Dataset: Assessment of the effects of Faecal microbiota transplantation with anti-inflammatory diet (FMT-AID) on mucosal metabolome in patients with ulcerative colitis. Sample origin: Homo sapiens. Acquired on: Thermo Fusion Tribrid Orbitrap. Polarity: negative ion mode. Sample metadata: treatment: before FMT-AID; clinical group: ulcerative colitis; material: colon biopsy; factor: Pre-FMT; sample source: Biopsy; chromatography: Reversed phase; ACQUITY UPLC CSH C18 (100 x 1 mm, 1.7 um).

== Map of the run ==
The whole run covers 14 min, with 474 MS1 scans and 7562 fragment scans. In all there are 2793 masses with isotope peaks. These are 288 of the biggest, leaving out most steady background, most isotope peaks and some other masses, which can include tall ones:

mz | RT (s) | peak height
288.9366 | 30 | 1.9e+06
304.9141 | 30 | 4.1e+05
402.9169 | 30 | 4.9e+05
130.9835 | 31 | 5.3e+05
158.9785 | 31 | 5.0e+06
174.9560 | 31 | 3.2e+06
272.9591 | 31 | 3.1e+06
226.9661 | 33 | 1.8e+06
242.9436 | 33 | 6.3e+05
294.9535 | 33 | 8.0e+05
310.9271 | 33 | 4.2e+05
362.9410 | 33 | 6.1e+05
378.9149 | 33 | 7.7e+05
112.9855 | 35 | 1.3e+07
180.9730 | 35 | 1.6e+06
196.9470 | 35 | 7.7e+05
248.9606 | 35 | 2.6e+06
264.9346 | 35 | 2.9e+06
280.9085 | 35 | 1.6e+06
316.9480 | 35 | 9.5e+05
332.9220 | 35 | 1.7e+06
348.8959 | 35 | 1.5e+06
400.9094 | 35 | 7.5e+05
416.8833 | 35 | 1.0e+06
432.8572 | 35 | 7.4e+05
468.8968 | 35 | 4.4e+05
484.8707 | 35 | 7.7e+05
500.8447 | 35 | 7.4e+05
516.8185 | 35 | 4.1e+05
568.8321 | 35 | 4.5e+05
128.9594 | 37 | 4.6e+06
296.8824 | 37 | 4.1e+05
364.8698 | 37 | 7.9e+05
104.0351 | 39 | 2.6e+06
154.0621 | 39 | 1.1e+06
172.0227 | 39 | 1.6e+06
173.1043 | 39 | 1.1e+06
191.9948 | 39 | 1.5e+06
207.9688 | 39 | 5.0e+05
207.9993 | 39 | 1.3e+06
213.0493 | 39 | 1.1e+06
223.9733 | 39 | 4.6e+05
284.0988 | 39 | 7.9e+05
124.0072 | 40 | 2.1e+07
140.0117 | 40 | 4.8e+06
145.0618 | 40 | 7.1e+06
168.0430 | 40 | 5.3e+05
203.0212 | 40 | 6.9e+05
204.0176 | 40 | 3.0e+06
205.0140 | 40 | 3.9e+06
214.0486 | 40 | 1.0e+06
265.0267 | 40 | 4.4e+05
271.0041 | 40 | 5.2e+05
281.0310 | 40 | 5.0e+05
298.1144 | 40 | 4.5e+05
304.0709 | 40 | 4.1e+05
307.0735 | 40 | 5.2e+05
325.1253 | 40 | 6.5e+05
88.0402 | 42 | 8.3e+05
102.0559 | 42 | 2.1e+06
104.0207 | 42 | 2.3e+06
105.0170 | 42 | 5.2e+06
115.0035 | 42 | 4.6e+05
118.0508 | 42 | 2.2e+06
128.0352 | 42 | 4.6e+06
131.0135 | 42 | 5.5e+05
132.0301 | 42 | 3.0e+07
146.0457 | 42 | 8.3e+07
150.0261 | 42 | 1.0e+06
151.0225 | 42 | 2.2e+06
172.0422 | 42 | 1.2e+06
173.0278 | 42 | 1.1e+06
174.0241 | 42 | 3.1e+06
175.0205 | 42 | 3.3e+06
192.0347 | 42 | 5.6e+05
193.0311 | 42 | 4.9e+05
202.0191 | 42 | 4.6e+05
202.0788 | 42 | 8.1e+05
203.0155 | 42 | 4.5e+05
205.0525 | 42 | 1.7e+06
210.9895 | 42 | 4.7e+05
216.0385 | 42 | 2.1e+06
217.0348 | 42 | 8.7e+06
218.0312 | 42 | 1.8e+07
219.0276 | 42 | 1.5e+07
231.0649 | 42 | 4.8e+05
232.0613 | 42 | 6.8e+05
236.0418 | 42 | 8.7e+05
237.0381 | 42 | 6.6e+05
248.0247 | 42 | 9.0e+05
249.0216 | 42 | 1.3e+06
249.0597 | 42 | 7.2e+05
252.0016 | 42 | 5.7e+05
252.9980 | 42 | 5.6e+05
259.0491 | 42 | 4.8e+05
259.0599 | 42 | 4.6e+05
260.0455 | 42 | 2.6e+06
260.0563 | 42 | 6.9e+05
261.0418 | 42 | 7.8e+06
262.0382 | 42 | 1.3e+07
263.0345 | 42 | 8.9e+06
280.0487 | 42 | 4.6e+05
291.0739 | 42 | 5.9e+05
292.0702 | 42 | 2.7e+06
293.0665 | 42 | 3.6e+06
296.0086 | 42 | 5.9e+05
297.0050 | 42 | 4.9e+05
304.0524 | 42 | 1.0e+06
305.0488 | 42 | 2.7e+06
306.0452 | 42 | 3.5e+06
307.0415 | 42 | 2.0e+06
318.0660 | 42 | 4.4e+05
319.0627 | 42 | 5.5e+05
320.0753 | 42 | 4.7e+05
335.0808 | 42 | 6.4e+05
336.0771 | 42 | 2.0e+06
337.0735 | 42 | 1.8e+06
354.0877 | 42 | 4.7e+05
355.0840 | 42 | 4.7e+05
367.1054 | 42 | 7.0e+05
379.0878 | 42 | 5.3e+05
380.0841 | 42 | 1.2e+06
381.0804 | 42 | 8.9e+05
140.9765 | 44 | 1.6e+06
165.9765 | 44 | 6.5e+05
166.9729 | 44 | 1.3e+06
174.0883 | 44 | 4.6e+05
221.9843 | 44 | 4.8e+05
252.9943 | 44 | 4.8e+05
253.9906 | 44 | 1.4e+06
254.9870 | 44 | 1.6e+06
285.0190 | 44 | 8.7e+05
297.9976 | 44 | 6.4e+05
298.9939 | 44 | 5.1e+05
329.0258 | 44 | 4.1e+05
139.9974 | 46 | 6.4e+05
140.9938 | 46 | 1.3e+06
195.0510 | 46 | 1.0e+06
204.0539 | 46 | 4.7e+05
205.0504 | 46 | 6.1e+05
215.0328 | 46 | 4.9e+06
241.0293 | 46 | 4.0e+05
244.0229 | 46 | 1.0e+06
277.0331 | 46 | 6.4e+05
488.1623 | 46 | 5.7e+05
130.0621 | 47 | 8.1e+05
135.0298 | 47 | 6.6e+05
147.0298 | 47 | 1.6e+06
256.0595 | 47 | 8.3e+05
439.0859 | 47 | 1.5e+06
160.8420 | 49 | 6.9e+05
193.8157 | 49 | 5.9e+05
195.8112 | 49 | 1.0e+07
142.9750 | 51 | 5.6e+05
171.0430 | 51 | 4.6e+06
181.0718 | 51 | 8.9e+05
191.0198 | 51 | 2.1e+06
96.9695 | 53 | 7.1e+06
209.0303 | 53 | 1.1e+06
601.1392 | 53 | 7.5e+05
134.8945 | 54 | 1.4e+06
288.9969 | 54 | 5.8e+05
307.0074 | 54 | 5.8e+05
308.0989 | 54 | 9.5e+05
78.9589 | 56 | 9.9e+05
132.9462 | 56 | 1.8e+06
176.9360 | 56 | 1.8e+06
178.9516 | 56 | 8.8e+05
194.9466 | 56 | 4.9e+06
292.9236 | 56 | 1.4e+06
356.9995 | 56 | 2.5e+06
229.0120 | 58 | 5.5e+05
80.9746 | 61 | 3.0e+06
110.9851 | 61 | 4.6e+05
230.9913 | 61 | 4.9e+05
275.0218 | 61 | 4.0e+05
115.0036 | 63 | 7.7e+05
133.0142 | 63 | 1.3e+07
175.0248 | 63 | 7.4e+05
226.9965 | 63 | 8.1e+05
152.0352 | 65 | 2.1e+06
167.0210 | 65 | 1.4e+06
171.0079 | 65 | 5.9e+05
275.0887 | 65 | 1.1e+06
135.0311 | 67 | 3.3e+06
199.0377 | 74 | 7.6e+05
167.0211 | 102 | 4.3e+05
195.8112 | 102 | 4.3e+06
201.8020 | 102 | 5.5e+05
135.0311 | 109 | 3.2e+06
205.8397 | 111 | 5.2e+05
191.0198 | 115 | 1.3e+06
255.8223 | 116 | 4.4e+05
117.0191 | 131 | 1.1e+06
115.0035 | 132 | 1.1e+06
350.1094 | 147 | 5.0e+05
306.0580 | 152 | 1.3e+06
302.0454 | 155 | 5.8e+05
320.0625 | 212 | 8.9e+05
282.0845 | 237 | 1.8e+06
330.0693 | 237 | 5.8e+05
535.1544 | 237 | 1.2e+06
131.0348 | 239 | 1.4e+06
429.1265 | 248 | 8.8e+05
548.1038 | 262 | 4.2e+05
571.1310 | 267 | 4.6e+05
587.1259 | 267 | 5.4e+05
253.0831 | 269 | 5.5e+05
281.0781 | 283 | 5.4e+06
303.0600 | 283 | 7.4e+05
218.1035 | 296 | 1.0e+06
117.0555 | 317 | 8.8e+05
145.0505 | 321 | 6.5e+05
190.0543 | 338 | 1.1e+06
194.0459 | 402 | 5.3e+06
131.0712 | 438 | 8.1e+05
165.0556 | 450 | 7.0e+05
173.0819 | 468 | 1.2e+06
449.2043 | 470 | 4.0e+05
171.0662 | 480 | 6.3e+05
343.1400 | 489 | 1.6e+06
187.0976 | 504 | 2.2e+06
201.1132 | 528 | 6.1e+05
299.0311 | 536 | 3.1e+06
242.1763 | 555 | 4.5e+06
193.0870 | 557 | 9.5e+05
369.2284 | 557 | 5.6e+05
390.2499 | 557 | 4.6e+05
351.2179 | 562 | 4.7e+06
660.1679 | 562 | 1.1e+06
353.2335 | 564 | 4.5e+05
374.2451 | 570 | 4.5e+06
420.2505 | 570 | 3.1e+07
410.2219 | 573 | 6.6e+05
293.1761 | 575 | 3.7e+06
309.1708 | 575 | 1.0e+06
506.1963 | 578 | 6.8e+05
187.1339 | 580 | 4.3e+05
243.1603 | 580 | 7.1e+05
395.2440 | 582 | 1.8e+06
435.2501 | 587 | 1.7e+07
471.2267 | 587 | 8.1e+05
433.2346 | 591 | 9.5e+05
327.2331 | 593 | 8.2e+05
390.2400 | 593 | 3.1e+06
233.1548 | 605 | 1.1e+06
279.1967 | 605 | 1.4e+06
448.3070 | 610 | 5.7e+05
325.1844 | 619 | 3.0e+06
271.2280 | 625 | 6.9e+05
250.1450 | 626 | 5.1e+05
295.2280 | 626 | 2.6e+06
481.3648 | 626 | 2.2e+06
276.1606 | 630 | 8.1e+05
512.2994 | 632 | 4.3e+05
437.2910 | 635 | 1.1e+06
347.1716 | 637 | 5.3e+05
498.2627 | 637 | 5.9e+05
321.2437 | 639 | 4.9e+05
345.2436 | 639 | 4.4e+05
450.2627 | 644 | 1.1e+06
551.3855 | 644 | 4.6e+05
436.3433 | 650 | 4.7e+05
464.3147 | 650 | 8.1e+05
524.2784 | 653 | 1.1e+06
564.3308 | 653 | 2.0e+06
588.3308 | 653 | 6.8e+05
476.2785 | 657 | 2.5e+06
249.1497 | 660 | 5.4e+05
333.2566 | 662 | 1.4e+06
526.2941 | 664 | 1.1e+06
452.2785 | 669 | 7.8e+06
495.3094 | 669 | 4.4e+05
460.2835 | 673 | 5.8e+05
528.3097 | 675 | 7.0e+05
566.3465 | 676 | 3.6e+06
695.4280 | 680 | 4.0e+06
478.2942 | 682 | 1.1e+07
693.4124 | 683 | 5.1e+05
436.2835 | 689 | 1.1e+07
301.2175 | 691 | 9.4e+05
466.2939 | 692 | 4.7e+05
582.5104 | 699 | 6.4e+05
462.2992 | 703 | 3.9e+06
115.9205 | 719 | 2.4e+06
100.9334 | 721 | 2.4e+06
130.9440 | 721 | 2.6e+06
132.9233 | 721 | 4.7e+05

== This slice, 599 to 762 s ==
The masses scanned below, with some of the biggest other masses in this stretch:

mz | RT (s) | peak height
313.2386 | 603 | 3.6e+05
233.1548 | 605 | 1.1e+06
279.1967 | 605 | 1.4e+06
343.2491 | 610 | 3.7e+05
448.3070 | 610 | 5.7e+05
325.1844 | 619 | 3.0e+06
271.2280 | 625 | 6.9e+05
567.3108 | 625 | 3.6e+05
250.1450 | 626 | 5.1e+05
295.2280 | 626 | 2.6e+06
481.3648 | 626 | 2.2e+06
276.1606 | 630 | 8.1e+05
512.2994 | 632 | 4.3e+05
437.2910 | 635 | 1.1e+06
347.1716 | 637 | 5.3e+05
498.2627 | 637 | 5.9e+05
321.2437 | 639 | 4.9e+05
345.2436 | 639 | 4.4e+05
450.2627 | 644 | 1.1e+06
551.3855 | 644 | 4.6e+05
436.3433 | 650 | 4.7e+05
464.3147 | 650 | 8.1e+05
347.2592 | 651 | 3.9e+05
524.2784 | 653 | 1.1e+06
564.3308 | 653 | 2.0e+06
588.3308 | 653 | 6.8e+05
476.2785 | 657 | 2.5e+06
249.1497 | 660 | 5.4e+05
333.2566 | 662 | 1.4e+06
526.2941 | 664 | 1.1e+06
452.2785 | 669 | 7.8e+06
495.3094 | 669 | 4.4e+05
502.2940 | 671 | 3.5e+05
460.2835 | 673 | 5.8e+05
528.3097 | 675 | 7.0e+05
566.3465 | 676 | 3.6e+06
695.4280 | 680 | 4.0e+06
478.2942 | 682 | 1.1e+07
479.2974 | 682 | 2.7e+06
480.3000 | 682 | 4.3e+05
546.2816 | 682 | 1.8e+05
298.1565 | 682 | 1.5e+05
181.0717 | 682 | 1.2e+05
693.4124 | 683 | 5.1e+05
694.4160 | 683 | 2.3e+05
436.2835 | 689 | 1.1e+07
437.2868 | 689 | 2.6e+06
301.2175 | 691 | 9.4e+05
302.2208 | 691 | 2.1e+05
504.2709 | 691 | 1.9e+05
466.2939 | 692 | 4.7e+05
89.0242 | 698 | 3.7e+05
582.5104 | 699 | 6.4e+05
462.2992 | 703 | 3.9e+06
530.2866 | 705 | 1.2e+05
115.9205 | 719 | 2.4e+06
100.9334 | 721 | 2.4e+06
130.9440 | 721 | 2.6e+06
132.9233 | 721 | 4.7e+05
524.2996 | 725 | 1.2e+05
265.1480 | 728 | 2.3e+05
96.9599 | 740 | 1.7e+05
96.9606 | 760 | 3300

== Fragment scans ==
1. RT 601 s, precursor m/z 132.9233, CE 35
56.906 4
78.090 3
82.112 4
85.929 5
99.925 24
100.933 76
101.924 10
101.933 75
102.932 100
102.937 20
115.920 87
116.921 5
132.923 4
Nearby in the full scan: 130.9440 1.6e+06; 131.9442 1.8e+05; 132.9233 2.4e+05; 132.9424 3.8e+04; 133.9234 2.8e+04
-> Reads as inorganic or metal-containing ion. Confidence 0.80.

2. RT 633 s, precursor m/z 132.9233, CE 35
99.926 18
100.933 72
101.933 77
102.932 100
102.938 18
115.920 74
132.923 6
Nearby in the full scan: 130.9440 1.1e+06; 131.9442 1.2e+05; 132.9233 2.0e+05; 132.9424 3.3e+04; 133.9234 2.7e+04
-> Reads as inorganic or metal-containing ion. Confidence 0.80.

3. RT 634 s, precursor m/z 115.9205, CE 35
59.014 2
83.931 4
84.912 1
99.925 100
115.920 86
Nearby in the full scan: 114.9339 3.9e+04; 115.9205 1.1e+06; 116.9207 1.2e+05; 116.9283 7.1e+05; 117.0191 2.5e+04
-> Reads as inorganic or metal-containing ion. Confidence 0.65.

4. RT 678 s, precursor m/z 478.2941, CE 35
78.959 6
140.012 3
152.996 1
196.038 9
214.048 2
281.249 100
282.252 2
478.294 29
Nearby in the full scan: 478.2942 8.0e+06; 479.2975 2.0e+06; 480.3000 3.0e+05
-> Fragments are those of a lysophosphatidylethanolamine. Mass fits LPE 18:1, C23H46NO7P, as [M-H]-. Double-bond position and branching are not determined.
Peak formulas, by exact mass: 478.294: C23H45NO7P- precursor | 281.249: C18H33O2- | 196.038: C5H11NO5P- | 78.959: O3P-

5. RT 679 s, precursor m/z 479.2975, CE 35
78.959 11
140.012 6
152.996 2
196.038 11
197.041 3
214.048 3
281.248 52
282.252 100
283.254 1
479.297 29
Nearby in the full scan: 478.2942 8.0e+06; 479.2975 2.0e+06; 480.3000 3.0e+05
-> Ion formula C23H45NO7P-; adduct and structure open. The selected precursor is its M+1 isotope peak.

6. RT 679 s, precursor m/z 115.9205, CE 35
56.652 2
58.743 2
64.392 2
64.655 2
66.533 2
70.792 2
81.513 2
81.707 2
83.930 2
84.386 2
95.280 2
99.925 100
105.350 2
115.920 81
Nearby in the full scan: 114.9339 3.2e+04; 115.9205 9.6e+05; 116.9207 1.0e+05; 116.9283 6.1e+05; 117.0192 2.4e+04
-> Reads as inorganic or metal-containing ion. A better scan would help confirm this. Confidence 0.78.

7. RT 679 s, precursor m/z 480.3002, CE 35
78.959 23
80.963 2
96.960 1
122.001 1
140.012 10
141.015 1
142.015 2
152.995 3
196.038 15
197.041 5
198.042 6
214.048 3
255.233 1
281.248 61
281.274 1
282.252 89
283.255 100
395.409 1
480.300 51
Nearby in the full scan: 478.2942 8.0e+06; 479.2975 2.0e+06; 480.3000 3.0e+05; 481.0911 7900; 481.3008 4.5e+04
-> Likely the lipid LPE 18:1 (C23H46NO7P, [M-H]-). The selected precursor is its M+2 isotope peak. Confidence 0.79.

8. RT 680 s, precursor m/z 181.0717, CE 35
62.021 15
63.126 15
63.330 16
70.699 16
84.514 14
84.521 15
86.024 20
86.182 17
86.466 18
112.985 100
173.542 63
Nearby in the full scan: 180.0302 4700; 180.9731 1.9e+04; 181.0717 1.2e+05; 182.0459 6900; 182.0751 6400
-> Tentative composition C6H13O6-. Some main peaks are unassigned, so the spectrum may be mixed.

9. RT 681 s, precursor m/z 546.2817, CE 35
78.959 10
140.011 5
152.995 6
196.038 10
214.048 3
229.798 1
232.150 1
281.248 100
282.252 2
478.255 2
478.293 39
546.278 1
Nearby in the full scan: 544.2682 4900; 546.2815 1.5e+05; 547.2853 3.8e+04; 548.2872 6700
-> Appears at about the same time as scan 4, and the two masses fit one molecule, C23H46NO7P, as [M-H]- there and [M-H+HCOONa]- here. Tentatively the lipid LPE 18:1 (C23H46NO7P, [M-H+HCOONa]-). Another ion of the same compound would help confirm this. Confidence 0.52.
Peak formulas, by exact mass: 546.278: C24H46NNaO9P- precursor | 478.293: C23H45NO7P- | 281.248: C18H33O2- | 78.959: O3P-

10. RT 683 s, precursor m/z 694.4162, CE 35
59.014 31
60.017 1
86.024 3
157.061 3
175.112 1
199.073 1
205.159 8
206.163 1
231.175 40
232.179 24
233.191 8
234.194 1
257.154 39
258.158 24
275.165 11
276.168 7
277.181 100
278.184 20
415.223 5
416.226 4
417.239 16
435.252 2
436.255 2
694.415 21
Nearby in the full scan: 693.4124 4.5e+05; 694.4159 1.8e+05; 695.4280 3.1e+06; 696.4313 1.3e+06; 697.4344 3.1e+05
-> C40H57N2O8-; most likely C40H58N2O8 as [M-H]-. No structure assigned. Confidence 0.89. Likely class: Carboxylic acids and derivatives. The selected precursor is its M+1 isotope peak.

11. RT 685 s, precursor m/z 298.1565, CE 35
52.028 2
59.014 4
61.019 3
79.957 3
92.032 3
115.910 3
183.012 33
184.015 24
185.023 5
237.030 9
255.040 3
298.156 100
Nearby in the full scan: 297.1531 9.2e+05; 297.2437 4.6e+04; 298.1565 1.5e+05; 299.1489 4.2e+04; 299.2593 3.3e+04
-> Ion formula C16H25O3S-; adduct and structure open. The selected precursor is its M+1 isotope peak.

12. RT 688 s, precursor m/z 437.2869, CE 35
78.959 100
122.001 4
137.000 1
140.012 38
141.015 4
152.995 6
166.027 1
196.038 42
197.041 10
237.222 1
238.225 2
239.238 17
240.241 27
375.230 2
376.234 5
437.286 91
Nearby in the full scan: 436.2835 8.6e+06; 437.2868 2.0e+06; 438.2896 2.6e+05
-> Ion formula C21H43NO6P-; adduct and structure open. Confidence 0.98. Likely class: Glycerophospholipids. The selected precursor is its M+1 isotope peak.

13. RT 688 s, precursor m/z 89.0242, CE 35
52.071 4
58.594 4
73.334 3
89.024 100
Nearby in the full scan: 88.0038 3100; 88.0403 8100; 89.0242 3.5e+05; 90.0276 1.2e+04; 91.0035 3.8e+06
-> Ion formula C3H5O3-; adduct and structure open. A better scan would help confirm this.

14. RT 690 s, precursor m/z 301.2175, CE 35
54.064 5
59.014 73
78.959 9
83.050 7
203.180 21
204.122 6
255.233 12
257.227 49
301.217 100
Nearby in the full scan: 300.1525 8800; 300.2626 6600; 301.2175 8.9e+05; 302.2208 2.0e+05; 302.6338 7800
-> Likely the lipid FA 20:5 (C20H30O2, [M-H]-). Confidence 0.89.
Peak formulas, by exact mass: 301.217: C20H29O2- precursor | 257.227: C19H29- | 203.180: C15H23- | 83.050: C5H7O- | 59.014: C2H3O2-

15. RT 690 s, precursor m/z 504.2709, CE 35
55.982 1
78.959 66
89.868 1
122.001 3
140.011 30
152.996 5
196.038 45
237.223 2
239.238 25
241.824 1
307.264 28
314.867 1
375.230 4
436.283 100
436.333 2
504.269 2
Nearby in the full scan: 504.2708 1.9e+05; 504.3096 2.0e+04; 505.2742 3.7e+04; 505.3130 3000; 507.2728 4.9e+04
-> Likely the lipid LPE O-16:1 (C21H44NO6P, [M-H+HCOONa]-). Another ion of the same compound would help confirm this. Confidence 0.87.
Peak formulas, by exact mass: 504.269: C22H44NNaO8P- precursor | 436.283: C21H43NO6P- | 375.230: C19H36O5P- | 307.264: C20H35O2- | 239.238: C16H31O- | 78.959: O3P-

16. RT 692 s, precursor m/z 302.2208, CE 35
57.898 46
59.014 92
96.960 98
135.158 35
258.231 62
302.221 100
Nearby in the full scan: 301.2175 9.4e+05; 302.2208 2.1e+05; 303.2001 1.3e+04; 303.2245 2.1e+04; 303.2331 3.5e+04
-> Ion formula C20H29O2-; adduct and structure open. The selected precursor is its M+1 isotope peak.

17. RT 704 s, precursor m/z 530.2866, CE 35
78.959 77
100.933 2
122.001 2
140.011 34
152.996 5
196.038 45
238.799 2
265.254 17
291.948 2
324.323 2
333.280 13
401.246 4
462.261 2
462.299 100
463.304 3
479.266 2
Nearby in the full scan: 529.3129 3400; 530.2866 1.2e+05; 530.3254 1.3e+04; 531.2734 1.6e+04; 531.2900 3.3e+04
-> Ion formula C24H46NNaO8P-; adduct and structure open. Confidence 0.98. Likely class: Glycerophospholipids. Another ion of the same compound would help confirm this.
Peak formulas, by exact mass: 462.299: C23H45NO6P- | 333.280: C22H37O2- | 265.254: C18H33O- | 78.959: O3P-

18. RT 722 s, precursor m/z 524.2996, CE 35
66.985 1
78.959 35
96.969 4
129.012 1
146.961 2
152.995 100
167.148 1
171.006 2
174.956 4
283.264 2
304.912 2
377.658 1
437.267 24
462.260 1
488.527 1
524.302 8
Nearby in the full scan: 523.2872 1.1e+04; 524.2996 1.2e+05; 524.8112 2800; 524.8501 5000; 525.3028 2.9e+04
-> [M-H]- of LPS 18:0, C24H48NO9P; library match, given at the level the spectrum supports. The spectrum gives chain length, not branching or attachment site. Compound class: lysophosphatidylserine.
Peak formulas, by exact mass: 524.302: C24H47NO9P- precursor | 437.267: C21H42O7P- | 283.264: C18H35O2- | 171.006: C3H8O6P- | 152.995: C3H6O5P- | 78.959: O3P-

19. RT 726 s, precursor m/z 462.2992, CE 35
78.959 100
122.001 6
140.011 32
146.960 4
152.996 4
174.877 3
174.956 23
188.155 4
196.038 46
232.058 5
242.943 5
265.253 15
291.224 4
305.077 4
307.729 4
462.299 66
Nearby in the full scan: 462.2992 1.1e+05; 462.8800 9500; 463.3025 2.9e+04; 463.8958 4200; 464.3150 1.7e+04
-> C23H45NO6P-; most likely C23H46NO6P as [M-H]-. No structure assigned. Confidence 0.97. Likely class: Glycerophospholipids.
Peak formulas, by exact mass: 462.299: C23H45NO6P- precursor | 265.253: C18H33O- | 196.038: C5H11NO5P- | 140.011: C2H7NO4P- | 122.001: C2H5NO3P- | 78.959: O3P-

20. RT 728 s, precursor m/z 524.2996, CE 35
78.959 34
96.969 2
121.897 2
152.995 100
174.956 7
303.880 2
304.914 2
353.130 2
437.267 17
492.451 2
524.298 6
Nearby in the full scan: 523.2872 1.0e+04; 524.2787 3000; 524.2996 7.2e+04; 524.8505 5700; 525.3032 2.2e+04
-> Ion formula C24H47NO9P-; adduct and structure open. Confidence 1.00. Likely class: Glycerophospholipids.
Peak formulas, by exact mass: 524.298: C24H47NO9P- precursor | 437.267: C21H42O7P- | 152.995: C3H6O5P- | 78.959: O3P-

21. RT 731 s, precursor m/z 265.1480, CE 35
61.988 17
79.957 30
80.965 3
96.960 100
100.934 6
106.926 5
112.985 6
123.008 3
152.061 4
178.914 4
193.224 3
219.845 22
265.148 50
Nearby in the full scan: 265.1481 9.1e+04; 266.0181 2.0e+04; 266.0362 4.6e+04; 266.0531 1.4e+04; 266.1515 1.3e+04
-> Ion formula C12H25O4S-; adduct and structure open. Confidence 1.00. Likely class: Organic sulfuric acids and derivatives.
Peak formulas, by exact mass: 265.148: C12H25O4S- precursor | 96.960: HO4S-

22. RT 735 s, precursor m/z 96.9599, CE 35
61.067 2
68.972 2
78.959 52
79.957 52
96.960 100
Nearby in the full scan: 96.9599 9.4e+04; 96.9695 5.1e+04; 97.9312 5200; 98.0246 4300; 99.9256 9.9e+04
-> Ion formula HO4S-; adduct and structure open. Possibly formed in the source. Confidence 0.96.

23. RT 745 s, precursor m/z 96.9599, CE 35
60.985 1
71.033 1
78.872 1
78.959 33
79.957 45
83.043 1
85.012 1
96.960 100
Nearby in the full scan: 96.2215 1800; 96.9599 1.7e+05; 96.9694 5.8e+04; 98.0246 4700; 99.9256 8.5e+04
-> Ion formula HO4S-; adduct and structure open. Possibly formed in the source. Confidence 0.96.

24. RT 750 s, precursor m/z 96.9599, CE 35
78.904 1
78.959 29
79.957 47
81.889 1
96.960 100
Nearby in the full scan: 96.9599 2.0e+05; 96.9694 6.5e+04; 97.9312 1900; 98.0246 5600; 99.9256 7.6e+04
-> Ion formula HO4S-; adduct and structure open. Possibly formed in the source. Confidence 0.94.

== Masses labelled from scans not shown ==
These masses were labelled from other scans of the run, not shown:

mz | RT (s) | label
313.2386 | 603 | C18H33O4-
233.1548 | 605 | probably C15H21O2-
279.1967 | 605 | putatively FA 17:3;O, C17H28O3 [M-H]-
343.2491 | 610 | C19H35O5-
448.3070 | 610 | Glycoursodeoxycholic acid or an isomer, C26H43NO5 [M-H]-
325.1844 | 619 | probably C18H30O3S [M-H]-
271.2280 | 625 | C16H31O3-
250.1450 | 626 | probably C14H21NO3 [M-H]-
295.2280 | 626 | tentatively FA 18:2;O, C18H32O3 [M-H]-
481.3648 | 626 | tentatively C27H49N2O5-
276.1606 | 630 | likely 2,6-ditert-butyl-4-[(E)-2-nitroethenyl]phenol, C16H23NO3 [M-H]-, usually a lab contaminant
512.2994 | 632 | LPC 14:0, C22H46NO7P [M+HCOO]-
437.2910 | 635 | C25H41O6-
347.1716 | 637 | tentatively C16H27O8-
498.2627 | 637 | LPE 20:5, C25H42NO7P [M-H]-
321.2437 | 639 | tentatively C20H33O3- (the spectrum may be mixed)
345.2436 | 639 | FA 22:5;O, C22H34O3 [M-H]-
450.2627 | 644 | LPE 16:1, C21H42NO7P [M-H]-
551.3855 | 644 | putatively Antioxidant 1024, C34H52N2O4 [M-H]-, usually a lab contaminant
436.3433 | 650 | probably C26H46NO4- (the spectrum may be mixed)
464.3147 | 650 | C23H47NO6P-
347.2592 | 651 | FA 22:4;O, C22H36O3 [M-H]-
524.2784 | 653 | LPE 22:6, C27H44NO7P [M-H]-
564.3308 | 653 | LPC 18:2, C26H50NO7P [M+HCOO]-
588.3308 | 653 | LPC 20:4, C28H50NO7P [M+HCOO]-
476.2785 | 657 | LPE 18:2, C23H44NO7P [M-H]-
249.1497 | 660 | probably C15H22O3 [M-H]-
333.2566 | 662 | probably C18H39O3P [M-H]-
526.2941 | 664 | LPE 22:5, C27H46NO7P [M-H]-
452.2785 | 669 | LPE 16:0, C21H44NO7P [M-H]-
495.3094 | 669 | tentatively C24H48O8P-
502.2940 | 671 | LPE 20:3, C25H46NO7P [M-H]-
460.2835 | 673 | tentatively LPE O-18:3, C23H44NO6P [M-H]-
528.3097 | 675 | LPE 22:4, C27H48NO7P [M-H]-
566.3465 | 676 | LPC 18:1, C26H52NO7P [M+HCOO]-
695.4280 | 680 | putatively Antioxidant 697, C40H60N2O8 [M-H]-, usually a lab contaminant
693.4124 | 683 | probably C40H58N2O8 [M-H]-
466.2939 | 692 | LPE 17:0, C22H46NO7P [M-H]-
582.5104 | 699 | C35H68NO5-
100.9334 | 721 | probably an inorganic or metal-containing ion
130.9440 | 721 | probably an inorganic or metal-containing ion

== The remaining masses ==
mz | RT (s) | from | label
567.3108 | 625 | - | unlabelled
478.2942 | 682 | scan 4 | LPE 18:1, C23H46NO7P [M-H]-
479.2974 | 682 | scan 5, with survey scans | probably an isotope peak of 478.2942
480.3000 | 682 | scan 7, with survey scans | probably an isotope peak of 478.2942
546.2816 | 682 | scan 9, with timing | probably [M-H+HCOONa]- of the molecule that gives 478.2942 (LPE 18:1)
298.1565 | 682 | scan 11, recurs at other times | perhaps an isotope peak of C16H25O3S- (perhaps background, or a peak's tail)
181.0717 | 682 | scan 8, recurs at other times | tentatively C6H13O6- (the spectrum may be mixed) (perhaps background, or a peak's tail)
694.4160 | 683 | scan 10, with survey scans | probably an isotope peak of 693.4124
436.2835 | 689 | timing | probably [M-H]- of the molecule that gives 504.2709 (likely LPE O-16:1)
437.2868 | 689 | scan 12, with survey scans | probably an isotope peak of 436.2835
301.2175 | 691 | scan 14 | likely FA 20:5, C20H30O2 [M-H]-
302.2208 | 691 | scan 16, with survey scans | probably an isotope peak of 301.2175
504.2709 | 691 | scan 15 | likely LPE O-16:1, C21H44NO6P [M-H+HCOONa]-
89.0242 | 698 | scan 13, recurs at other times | probably C3H5O3- (perhaps background, or a peak's tail)
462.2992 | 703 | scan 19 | probably C23H46NO6P [M-H]-
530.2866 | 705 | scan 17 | probably C24H46NNaO8P-
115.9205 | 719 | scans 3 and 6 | probably an inorganic or metal-containing ion
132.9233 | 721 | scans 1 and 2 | probably an inorganic or metal-containing ion
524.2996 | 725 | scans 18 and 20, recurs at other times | putatively LPS 18:0, C24H48NO9P [M-H]- (perhaps background, or a peak's tail)
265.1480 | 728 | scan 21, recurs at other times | C12H25O4S- (perhaps background, or a peak's tail)
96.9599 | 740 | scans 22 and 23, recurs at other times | probably HO4S- (perhaps background, or a peak's tail)
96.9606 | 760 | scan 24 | probably HO4S-

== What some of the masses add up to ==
- At 682 s, 2 masses probably come from one molecule, LPE 18:1 (C23H46NO7P): 478.2942 [M-H]- and 546.2816 [M-H+HCOONa]-.
- At 691 s, 2 masses probably come from one molecule, likely LPE O-16:1 (C21H44NO6P): 504.2709 [M-H+HCOONa]- and 436.2835 [M-H]-.